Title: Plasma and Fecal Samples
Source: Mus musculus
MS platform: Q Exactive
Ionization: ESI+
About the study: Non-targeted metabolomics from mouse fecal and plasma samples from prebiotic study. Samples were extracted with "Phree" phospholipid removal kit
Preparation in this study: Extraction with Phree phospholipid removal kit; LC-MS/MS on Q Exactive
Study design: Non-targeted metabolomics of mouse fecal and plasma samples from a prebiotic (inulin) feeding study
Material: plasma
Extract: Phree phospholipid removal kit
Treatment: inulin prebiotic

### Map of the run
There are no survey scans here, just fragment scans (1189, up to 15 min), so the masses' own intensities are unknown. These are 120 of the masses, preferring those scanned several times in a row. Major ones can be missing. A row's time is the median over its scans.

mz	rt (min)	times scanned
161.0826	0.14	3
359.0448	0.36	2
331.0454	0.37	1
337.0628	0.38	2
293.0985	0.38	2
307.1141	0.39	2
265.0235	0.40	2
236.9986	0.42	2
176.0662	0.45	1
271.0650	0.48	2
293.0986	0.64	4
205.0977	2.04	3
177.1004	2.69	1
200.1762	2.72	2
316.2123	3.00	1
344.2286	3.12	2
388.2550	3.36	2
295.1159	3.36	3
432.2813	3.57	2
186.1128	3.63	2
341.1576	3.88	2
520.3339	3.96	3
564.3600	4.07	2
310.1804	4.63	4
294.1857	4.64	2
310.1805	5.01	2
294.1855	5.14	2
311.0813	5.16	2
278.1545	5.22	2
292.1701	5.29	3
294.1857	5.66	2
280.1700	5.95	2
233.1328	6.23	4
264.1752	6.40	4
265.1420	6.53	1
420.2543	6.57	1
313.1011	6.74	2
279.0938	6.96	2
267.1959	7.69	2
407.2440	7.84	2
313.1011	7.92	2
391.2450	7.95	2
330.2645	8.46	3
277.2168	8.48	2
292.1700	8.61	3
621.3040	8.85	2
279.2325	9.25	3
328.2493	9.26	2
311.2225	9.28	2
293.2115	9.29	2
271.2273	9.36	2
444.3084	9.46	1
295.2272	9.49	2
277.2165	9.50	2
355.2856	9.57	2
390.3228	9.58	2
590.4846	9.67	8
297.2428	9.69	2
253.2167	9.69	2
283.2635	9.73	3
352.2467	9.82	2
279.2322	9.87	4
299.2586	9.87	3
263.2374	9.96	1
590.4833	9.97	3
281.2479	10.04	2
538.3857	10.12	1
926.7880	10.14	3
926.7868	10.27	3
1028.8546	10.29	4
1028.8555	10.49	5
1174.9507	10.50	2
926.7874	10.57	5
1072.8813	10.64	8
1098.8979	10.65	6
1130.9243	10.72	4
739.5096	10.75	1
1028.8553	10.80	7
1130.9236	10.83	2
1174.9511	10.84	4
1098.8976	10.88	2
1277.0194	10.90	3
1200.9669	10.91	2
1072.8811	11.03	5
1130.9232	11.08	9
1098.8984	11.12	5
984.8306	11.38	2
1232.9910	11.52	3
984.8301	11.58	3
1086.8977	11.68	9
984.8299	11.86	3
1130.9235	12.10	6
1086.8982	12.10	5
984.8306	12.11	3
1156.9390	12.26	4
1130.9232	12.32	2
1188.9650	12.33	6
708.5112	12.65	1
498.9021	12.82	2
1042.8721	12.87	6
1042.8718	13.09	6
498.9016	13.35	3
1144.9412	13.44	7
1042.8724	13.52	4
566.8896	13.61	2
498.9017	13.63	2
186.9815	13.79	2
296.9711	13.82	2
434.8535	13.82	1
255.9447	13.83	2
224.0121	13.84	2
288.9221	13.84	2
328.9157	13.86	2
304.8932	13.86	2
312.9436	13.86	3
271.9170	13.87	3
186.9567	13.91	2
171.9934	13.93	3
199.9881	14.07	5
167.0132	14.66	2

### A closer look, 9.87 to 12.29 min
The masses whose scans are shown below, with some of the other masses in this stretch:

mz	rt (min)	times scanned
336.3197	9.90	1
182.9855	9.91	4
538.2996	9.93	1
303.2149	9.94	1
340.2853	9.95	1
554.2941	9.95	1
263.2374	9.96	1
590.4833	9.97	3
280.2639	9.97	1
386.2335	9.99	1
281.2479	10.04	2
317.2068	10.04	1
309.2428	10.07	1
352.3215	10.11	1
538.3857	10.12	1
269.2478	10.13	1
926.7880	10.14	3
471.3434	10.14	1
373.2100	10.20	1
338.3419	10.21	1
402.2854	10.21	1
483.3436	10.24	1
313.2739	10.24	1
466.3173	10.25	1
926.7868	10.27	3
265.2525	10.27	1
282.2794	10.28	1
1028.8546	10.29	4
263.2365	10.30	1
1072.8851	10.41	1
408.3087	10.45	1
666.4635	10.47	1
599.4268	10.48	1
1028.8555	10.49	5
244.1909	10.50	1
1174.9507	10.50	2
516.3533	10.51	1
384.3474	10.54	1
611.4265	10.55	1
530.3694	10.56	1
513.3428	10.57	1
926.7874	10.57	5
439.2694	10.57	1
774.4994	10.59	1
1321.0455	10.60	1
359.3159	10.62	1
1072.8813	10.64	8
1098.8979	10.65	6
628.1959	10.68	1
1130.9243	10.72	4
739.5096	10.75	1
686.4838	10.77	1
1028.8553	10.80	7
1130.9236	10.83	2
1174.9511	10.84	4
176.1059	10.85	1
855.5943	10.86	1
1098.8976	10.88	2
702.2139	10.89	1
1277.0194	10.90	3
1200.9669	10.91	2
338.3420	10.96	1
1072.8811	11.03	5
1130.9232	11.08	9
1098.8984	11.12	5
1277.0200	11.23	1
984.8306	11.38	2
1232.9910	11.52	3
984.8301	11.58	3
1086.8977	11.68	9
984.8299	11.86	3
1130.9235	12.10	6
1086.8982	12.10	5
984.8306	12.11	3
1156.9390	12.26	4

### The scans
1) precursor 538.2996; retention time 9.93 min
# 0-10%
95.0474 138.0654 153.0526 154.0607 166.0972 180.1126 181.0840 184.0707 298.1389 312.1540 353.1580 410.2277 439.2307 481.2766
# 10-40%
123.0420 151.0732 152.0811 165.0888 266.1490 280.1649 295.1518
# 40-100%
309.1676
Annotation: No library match. Tentative formulas, best first: C26H45NNaO9+, score 0.24.

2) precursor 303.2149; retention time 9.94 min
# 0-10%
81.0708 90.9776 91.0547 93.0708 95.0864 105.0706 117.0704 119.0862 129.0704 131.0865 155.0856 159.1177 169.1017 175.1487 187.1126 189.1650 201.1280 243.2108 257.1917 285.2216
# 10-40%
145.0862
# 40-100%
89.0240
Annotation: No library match. Formula: undetermined. Small ions: 145.0862 C7H13O3+, 117.0704 C9H9+, 91.0547 C7H7+, 89.0240 C3H5O3+.

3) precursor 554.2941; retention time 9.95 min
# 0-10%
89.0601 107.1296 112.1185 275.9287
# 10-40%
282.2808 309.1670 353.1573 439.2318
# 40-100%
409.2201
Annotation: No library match. Tentative formulas, best first: C32H44NO5S+, score 0.71. Top candidate: [M+H]+ of C32H43NO5S. Assuming C32H44NO5S+: fragments: 439.2318 C27H35O3S+, 409.2201 C26H33O2S+, 353.1573 C22H25O2S+, 309.1670 C21H25S+, 282.2808 C18H36NO+.

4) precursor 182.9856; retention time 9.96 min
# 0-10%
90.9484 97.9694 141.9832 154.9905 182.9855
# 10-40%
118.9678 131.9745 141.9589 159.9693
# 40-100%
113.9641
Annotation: Reads as inorganic or metal-containing ion.

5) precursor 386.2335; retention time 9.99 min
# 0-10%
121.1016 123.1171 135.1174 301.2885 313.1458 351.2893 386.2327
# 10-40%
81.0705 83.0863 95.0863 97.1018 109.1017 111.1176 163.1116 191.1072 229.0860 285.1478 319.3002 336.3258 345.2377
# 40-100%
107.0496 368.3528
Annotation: C23H32NO4+; most likely C23H28O4 as [M+NH4]+. No structure assigned.
Annotated peaks:
  81.0705 = C6H9+
  83.0863 = C6H11+
  95.0863 = C7H11+
  97.1018 = C7H13+
  107.0496 = C7H7O+
  109.1017 = C8H13+
  111.1176 = C8H15+
  121.1016 = C9H13+
  123.1171 = C9H15+
  135.1174 = C10H15+
  163.1116 = C11H15O+
  191.1072 = C12H15O2+ (loss of C11H17NO2)
  229.0860 = C14H13O3+ (loss of C9H19NO)
  386.2327 = precursor

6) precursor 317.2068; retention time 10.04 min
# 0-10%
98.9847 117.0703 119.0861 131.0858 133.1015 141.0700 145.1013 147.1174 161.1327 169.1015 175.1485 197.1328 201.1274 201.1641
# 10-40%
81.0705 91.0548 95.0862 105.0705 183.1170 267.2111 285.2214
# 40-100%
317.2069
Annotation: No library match. Formula: undetermined. Small ions: 169.1015 C13H13+, 147.1174 C11H15+, 133.1015 C10H13+, 131.0858 C10H11+, 119.0861 C9H11+, 117.0703 C9H9+, 105.0705 C8H9+, 95.0862 C7H11+, 91.0548 C7H7+, 81.0705 C6H9+. Possible markers: 91.0548 (benzyl or tropylium).

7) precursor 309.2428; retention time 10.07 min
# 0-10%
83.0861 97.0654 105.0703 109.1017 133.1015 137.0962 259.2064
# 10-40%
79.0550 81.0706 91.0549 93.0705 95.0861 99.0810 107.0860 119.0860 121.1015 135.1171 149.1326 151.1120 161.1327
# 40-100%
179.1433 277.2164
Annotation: A weak lead: FA 18:3;O methyl ester, C19H32O3, [M+H]+.
Annotated peaks:
  79.0550 = C6H7+
  81.0706 = C6H9+
  83.0861 = C6H11+
  91.0549 = C7H7+
  93.0705 = C7H9+
  95.0861 = C7H11+
  97.0654 = C6H9O+
  99.0810 = C6H11O+
  105.0703 = C8H9+
  107.0860 = C8H11+
  109.1017 = C8H13+
  119.0860 = C9H11+ (loss of C10H22O3)
  121.1015 = C9H13+ (loss of C10H20O3)
  133.1015 = C10H13+ (loss of C9H20O3)
  135.1171 = C10H15+ (loss of C9H18O3)
  137.0962 = C9H13O+ (loss of C10H20O2)
  149.1326 = C11H17+ (loss of C8H16O3)
  151.1120 = C10H15O+ (loss of C9H18O2)
  161.1327 = C12H17+ (loss of C7H16O3)
  179.1433 = C12H19O+ (loss of C7H14O2)
  259.2064 = C18H27O+
  277.2164 = C18H29O2+ (loss of CH4O)

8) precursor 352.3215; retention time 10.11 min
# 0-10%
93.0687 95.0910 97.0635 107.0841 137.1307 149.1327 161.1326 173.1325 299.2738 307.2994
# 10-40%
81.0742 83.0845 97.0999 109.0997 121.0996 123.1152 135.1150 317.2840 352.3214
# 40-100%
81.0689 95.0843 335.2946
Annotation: The ion is C22H42NO2+. This scan alone may not settle the call.

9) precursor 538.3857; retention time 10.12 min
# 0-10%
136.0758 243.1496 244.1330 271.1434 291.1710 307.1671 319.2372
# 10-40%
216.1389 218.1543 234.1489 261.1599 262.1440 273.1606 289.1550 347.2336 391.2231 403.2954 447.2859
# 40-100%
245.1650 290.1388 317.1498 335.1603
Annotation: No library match. Tentative formulas, best first: C29H52N3O6+, score 0.15.

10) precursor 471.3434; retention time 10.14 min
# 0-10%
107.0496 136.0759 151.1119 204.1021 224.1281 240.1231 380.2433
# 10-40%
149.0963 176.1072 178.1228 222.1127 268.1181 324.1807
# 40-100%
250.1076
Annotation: Best ion formula, uncertain: C25H47N2O6+. Another ion of the same compound would help confirm this.
Annotated peaks:
  136.0759 = C8H10NO+
  149.0963 = C10H13O+
  151.1119 = C10H15O+
  176.1072 = C11H14NO+
  178.1228 = C11H16NO+
  204.1021 = C12H14NO2+
  222.1127 = C12H16NO3+
  240.1231 = C12H18NO4+
  250.1076 = C13H16NO4+

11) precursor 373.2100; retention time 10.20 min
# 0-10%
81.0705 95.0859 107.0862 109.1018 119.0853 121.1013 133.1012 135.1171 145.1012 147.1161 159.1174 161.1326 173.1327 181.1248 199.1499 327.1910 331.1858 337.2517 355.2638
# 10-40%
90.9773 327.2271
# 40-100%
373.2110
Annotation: Best ion formula, uncertain: C16H29N4O6+. The call may need more than this one scan.

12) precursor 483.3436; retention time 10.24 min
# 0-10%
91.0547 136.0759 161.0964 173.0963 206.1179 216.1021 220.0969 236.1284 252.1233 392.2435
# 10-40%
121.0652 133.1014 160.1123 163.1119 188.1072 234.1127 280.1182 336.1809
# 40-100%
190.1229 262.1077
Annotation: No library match. Tentative formulas, best first: C26H47N2O6+, score 0.56. Top candidate: [M+NH4]+ of C26H43NO6. Assuming C26H47N2O6+: assigned ions: 262.1077 C14H16NO4+, 252.1233 C13H18NO4+, 236.1284 C13H18NO3+, 234.1127 C13H16NO3+, 190.1229 C12H16NO+, 188.1072 C12H14NO+, 173.0963 C12H13O+, 163.1119 C11H15O+, 160.1123 C11H14N+, 136.0759 C8H10NO+, 133.1014 C10H13+, 121.0652 C8H9O+.

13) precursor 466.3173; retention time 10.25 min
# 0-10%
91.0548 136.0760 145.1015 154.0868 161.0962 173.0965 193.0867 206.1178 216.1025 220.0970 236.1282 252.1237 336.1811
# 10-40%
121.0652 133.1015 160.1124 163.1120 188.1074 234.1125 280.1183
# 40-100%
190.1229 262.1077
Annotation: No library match. Tentative formulas, best first: C26H44NO6+, score 0.81. Assuming C26H44NO6+: peaks explained: 336.1811 C18H26NO5+, 280.1183 C14H18NO5+, 252.1237 C13H18NO4+, 236.1282 C13H18NO3+, 234.1125 C13H16NO3+, 220.0970 C12H14NO3+, 206.1178 C12H16NO2+, 190.1229 C12H16NO+, 188.1074 C12H14NO+, 173.0965 C12H13O+, 163.1120 C11H15O+, 161.0962 C11H13O+, 160.1124 C11H14N+, 136.0760 C8H10NO+, 133.1015 C10H13+, 121.0652 C8H9O+.

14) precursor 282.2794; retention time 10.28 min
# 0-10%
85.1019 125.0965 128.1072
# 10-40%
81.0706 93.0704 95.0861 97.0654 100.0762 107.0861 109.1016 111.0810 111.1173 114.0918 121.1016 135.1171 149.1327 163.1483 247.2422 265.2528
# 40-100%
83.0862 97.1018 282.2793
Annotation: A weak lead: FA 18:1 amide, C18H35NO, [M+H]+.
Annotated peaks:
  81.0706 = C6H9+
  83.0862 = C6H11+ (loss of C12H25NO)
  85.1019 = C6H13+ (loss of C12H23NO)
  93.0704 = C7H9+
  95.0861 = C7H11+ (loss of C11H25NO)
  97.0654 = C6H9O+ (loss of C12H27N)
  97.1018 = C7H13+ (loss of C11H23NO)
  100.0762 = C5H10NO+ (loss of C13H26)
  107.0861 = C8H11+
  109.1016 = C8H13+ (loss of C10H23NO)
  111.0810 = C7H11O+ (loss of C11H25N)
  111.1173 = C8H15+ (loss of C10H21NO)
  114.0918 = C6H12NO+ (loss of C12H24)
  121.1016 = C9H13+
  125.0965 = C8H13O+ (loss of C10H23N)
  128.1072 = C7H14NO+ (loss of C11H22)
  135.1171 = C10H15+
  149.1327 = C11H17+
  247.2422 = C18H31+ (loss of H2O + NH3)
  265.2528 = C18H33O+ (loss of NH3)
  282.2793 = precursor

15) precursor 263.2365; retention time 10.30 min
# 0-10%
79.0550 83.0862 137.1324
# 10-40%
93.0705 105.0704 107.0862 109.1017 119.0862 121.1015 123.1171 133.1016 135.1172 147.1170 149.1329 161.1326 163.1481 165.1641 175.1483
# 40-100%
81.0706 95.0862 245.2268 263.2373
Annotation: The ion is C18H31O+. Class: Fatty Acyls.
Annotated peaks:
  79.0550 = C6H7+ (loss of C12H24O)
  81.0706 = C6H9+ (loss of C12H22O)
  83.0862 = C6H11+ (loss of C12H20O)
  93.0705 = C7H9+ (loss of C11H22O)
  95.0862 = C7H11+ (loss of C11H20O)
  105.0704 = C8H9+ (loss of C10H22O)
  107.0862 = C8H11+ (loss of C10H20O)
  109.1017 = C8H13+ (loss of C10H18O)
  119.0862 = C9H11+ (loss of C9H20O)
  121.1015 = C9H13+ (loss of C9H18O)
  123.1171 = C9H15+ (loss of C9H16O)
  133.1016 = C10H13+ (loss of C8H18O)
  135.1172 = C10H15+ (loss of C8H16O)
  137.1324 = C10H17+ (loss of C8H14O)
  147.1170 = C11H15+ (loss of C7H16O)
  149.1329 = C11H17+ (loss of C7H14O)
  161.1326 = C12H17+ (loss of C6H14O)
  163.1481 = C12H19+ (loss of C6H12O)
  165.1641 = C12H21+ (loss of C6H10O)
  175.1483 = C13H19+ (loss of C5H12O)
  245.2268 = C18H29+ (loss of H2O)
  263.2373 = precursor

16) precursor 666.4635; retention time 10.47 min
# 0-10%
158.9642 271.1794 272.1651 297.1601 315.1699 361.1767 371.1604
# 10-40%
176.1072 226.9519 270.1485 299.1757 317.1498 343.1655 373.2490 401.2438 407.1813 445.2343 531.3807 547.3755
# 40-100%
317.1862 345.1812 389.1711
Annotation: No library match. Formula: undetermined.

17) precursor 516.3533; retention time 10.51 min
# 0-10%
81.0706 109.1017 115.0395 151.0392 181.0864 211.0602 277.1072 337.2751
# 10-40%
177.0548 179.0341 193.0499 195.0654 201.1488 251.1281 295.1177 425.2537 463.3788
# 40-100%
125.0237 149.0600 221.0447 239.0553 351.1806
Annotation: C27H50NO8+; most likely C27H46O8 as [M+NH4]+. No structure assigned.
Annotated peaks:
  81.0706 = C6H9+
  109.1017 = C8H13+
  115.0395 = C5H7O3+
  125.0237 = C6H5O3+
  149.0600 = C9H9O2+
  151.0392 = C8H7O3+
  177.0548 = C10H9O3+
  179.0341 = C9H7O4+
  181.0864 = C10H13O3+
  193.0499 = C10H9O4+
  195.0654 = C10H11O4+
  201.1488 = C11H21O3+
  211.0602 = C10H11O5+
  221.0447 = C11H9O5+
  239.0553 = C11H11O6+
  251.1281 = C14H19O4+
  277.1072 = C15H17O5+
  337.2751 = C21H37O3+ (loss of C6H13NO5)

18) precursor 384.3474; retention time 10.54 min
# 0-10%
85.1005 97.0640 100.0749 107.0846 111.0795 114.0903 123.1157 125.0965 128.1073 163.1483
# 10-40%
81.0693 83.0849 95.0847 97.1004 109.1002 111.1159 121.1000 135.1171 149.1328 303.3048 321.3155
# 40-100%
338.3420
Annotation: C23H46NO3+; most likely C23H45NO3 as [M+H]+. No structure assigned. This scan alone may not settle the call.
Annotated peaks:
  81.0693 = C6H9+
  83.0849 = C6H11+
  85.1005 = C6H13+
  125.0965 = C8H13O+
  128.1073 = C7H14NO+
  135.1171 = C10H15+
  149.1328 = C11H17+
  163.1483 = C12H19+
  303.3048 = C22H39+
  321.3155 = C22H41O+ (loss of CH5NO2)
  338.3420 = C22H44NO+ (loss of CH2O2)

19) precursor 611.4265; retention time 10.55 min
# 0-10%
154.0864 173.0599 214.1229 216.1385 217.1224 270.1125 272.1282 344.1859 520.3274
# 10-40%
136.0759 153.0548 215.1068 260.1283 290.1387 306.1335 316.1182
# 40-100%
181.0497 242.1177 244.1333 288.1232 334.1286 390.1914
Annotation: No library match. Formula: undetermined. Small ions: 136.0759 C8H10NO+. Possible markers: 136.0759 (tyrosine immonium).

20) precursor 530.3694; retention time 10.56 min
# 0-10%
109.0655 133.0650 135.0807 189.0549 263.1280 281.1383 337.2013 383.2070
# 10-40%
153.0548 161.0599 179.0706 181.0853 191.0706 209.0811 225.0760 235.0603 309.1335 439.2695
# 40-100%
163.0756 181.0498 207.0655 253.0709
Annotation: C28H52NO8+; most likely C28H48O8 as [M+NH4]+. No structure assigned.
Annotated peaks:
  133.0650 = C9H9O+
  135.0807 = C9H11O+
  153.0548 = C8H9O3+
  161.0599 = C10H9O2+
  163.0756 = C10H11O2+
  179.0706 = C10H11O3+
  181.0498 = C9H9O4+
  189.0549 = C11H9O3+
  191.0706 = C11H11O3+
  207.0655 = C11H11O4+
  209.0811 = C11H13O4+
  225.0760 = C11H13O5+
  235.0603 = C12H11O5+
  253.0709 = C12H13O6+
  263.1280 = C15H19O4+
  281.1383 = C15H21O5+

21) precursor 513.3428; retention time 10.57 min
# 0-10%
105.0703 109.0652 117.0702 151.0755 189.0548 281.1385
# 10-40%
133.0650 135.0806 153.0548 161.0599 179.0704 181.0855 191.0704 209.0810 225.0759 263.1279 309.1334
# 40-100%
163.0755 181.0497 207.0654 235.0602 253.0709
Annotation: Comes out with scan 20, and together they fit one molecule, C28H48O8, as [M+NH4]+ there and [M+H]+ here. So this ion is probably C28H49O8+.
Annotated peaks:
  109.0652 = C7H9O+
  133.0650 = C9H9O+
  135.0806 = C9H11O+
  151.0755 = C9H11O2+
  153.0548 = C8H9O3+
  161.0599 = C10H9O2+
  163.0755 = C10H11O2+
  179.0704 = C10H11O3+
  181.0497 = C9H9O4+
  189.0548 = C11H9O3+
  191.0704 = C11H11O3+
  207.0654 = C11H11O4+
  209.0810 = C11H13O4+
  225.0759 = C11H13O5+
  235.0602 = C12H11O5+
  253.0709 = C12H13O6+
  263.1279 = C15H19O4+
  281.1385 = C15H21O5+

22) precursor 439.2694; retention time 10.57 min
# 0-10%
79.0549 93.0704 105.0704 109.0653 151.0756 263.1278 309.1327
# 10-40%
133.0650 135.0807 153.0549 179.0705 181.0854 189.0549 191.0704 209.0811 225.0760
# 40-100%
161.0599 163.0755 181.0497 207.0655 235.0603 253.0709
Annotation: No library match. Tentative formulas, best first: C24H39O7+, score 0.85. Top candidate: [M+H]+ of C24H38O7. Assuming C24H39O7+: fragment formulas: 263.1278 C15H19O4+, 253.0709 C12H13O6+, 235.0603 C12H11O5+, 225.0760 C11H13O5+, 209.0811 C11H13O4+, 207.0655 C11H11O4+, 191.0704 C11H11O3+, 189.0549 C11H9O3+, 181.0497 C9H9O4+, 179.0705 C10H11O3+, 163.0755 C10H11O2+, 161.0599 C10H9O2+, 153.0549 C8H9O3+, 151.0756 C9H11O2+, 135.0807 C9H11O+, 133.0650 C9H9O+, 109.0653 C7H9O+, 105.0704 C8H9+, 93.0704 C7H9+, 79.0549 C6H7+.

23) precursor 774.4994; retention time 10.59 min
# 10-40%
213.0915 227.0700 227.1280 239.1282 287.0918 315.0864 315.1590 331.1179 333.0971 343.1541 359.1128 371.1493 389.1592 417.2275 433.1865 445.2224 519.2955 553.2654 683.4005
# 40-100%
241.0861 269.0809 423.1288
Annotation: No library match. Formula: undetermined.

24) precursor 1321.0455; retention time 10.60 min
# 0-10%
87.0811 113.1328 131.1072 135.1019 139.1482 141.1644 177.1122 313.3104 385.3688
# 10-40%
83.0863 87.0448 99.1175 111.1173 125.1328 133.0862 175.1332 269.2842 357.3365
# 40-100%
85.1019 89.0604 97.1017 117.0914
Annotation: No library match. Formula: undetermined. Small ions: 141.1644 C10H21+, 135.1019 C6H15O3+, 133.0862 C6H13O3+, 131.1072 C7H15O2+, 125.1328 C9H17+, 117.0914 C6H13O2+, 113.1328 C8H17+, 111.1173 C8H15+, 99.1175 C7H15+, 97.1017 C7H13+, 89.0604 C4H9O2+, 87.0811 C5H11O+, 87.0448 C4H7O2+, 85.1019 C6H13+, 83.0863 C6H11+. Possible markers: 133.0862 (polyethylene glycol unit), 89.0604 (polyethylene glycol unit).

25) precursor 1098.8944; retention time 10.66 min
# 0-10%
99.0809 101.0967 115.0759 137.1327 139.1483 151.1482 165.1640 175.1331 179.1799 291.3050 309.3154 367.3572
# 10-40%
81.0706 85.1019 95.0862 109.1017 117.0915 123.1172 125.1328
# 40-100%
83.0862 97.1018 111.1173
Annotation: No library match. Formula: undetermined. Small ions: 139.1483 C10H19+, 137.1327 C10H17+, 125.1328 C9H17+, 123.1172 C9H15+, 117.0915 C6H13O2+, 111.1173 C8H15+, 109.1017 C8H13+, 97.1018 C7H13+, 95.0862 C7H11+, 85.1019 C6H13+, 83.0862 C6H11+, 81.0706 C6H9+.

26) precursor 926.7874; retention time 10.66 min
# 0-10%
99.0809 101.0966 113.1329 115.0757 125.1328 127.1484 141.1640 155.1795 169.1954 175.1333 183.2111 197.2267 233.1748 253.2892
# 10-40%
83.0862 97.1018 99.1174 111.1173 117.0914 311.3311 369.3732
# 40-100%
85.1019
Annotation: Best ion formula, uncertain: C51H108NO12+.
Annotated peaks:
  83.0862 = C6H11+
  85.1019 = C6H13+
  97.1018 = C7H13+
  99.1174 = C7H15+
  101.0966 = C6H13O+
  111.1173 = C8H15+
  113.1329 = C8H17+
  117.0914 = C6H13O2+
  125.1328 = C9H17+
  127.1484 = C9H19+
  141.1640 = C10H21+
  155.1795 = C11H23+
  169.1954 = C12H25+
  175.1333 = C9H19O3+
  183.2111 = C13H27+
  253.2892 = C18H37+
  311.3311 = C21H43O+
  369.3732 = C24H49O2+
Candidates for C51H104O12 [M+NH4]+, with the chance of each:
  CCCCCCCCCCCCCCCCCCOCC(C)OCC(C)OCC(C)OCC(C)OCC(C)OCC(C)OCC(C)OCC(C)OCC(C)OCC(C)OCC(C)O (in silico) (0.16)
  not listed (0.84)

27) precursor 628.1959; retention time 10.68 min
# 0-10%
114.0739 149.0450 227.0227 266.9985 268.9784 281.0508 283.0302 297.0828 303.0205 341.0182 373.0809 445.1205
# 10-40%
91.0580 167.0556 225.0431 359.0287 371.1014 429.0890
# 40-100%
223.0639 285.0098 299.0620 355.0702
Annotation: Reads as siloxane background ion.

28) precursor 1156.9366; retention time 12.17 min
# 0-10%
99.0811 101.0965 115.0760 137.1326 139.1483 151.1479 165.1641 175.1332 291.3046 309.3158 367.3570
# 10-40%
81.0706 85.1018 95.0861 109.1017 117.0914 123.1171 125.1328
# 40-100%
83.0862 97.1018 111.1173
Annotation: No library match. Formula: undetermined. Small ions: 139.1483 C10H19+, 137.1326 C10H17+, 125.1328 C9H17+, 123.1171 C9H15+, 117.0914 C6H13O2+, 111.1173 C8H15+, 109.1017 C8H13+, 97.1018 C7H13+, 95.0861 C7H11+, 85.1018 C6H13+, 83.0862 C6H11+, 81.0706 C6H9+.

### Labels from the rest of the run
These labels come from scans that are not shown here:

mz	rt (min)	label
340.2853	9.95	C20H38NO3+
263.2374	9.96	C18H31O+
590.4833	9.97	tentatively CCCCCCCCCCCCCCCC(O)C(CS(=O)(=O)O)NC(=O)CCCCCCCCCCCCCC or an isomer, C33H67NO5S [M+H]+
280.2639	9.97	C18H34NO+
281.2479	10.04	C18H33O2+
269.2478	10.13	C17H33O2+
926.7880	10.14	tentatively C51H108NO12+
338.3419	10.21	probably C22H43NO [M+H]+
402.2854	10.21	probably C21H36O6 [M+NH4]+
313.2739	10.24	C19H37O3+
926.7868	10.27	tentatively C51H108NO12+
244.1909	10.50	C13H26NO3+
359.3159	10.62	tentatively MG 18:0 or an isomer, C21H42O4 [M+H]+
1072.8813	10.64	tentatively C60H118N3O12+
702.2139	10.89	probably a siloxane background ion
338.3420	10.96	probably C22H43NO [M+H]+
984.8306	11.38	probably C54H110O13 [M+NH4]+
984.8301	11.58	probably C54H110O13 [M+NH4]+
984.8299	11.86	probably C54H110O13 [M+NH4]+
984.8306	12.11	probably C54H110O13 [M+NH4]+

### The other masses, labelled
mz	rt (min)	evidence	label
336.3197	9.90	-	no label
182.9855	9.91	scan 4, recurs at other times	probably an inorganic or metal-containing ion (perhaps background, or a peak's tail)
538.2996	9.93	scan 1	no label
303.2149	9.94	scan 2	no label
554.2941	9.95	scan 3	no label
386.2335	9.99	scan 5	probably C23H28O4 [M+NH4]+
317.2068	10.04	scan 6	no label
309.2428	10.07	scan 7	tentatively FA 18:3;O methyl ester, C19H32O3 [M+H]+
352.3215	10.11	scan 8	probably C22H42NO2+
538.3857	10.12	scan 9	no label
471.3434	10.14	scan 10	tentatively C25H47N2O6+
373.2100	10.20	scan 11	tentatively C16H29N4O6+
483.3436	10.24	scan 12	no label
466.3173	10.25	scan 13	no label
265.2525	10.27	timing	probably [M+H-NH3]+ of the molecule that gives 282.2794 (tentatively FA 18:1 amide), usually a lab contaminant
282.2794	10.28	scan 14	tentatively FA 18:1 amide, C18H35NO [M+H]+, usually a lab contaminant
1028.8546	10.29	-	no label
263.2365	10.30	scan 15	C18H31O+
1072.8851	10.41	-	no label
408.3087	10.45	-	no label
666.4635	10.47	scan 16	no label
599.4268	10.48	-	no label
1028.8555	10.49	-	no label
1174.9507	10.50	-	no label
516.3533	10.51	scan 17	probably C27H46O8 [M+NH4]+
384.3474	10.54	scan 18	probably C23H45NO3 [M+H]+
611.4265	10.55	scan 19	no label
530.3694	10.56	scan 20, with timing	probably [M+NH4]+ of the molecule that gives 513.3428 (C28H48O8)
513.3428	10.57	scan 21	probably C28H48O8 [M+H]+
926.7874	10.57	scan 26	tentatively C51H108NO12+
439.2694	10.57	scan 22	no label
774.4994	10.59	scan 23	no label
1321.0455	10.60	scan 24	no label
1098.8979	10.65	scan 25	no label
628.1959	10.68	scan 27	probably a siloxane background ion
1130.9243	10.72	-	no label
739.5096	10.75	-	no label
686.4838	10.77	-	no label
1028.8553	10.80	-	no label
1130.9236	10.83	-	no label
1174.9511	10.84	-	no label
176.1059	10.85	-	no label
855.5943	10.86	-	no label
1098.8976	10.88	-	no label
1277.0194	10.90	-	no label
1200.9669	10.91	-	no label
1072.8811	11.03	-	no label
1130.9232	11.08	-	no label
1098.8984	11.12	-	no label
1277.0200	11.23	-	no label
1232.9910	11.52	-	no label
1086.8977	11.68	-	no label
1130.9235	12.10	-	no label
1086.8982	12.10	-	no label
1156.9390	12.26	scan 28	no label

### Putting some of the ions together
- At 10.28 min, 2 masses probably come from one molecule, tentatively FA 18:1 amide (C18H35NO), usually a lab contaminant: 282.2794 [M+H]+ and 265.2525 [M+H-NH3]+.
- At 10.57 min, 2 masses probably come from one molecule, C28H48O8: 513.3428 [M+H]+ and 530.3694 [M+NH4]+.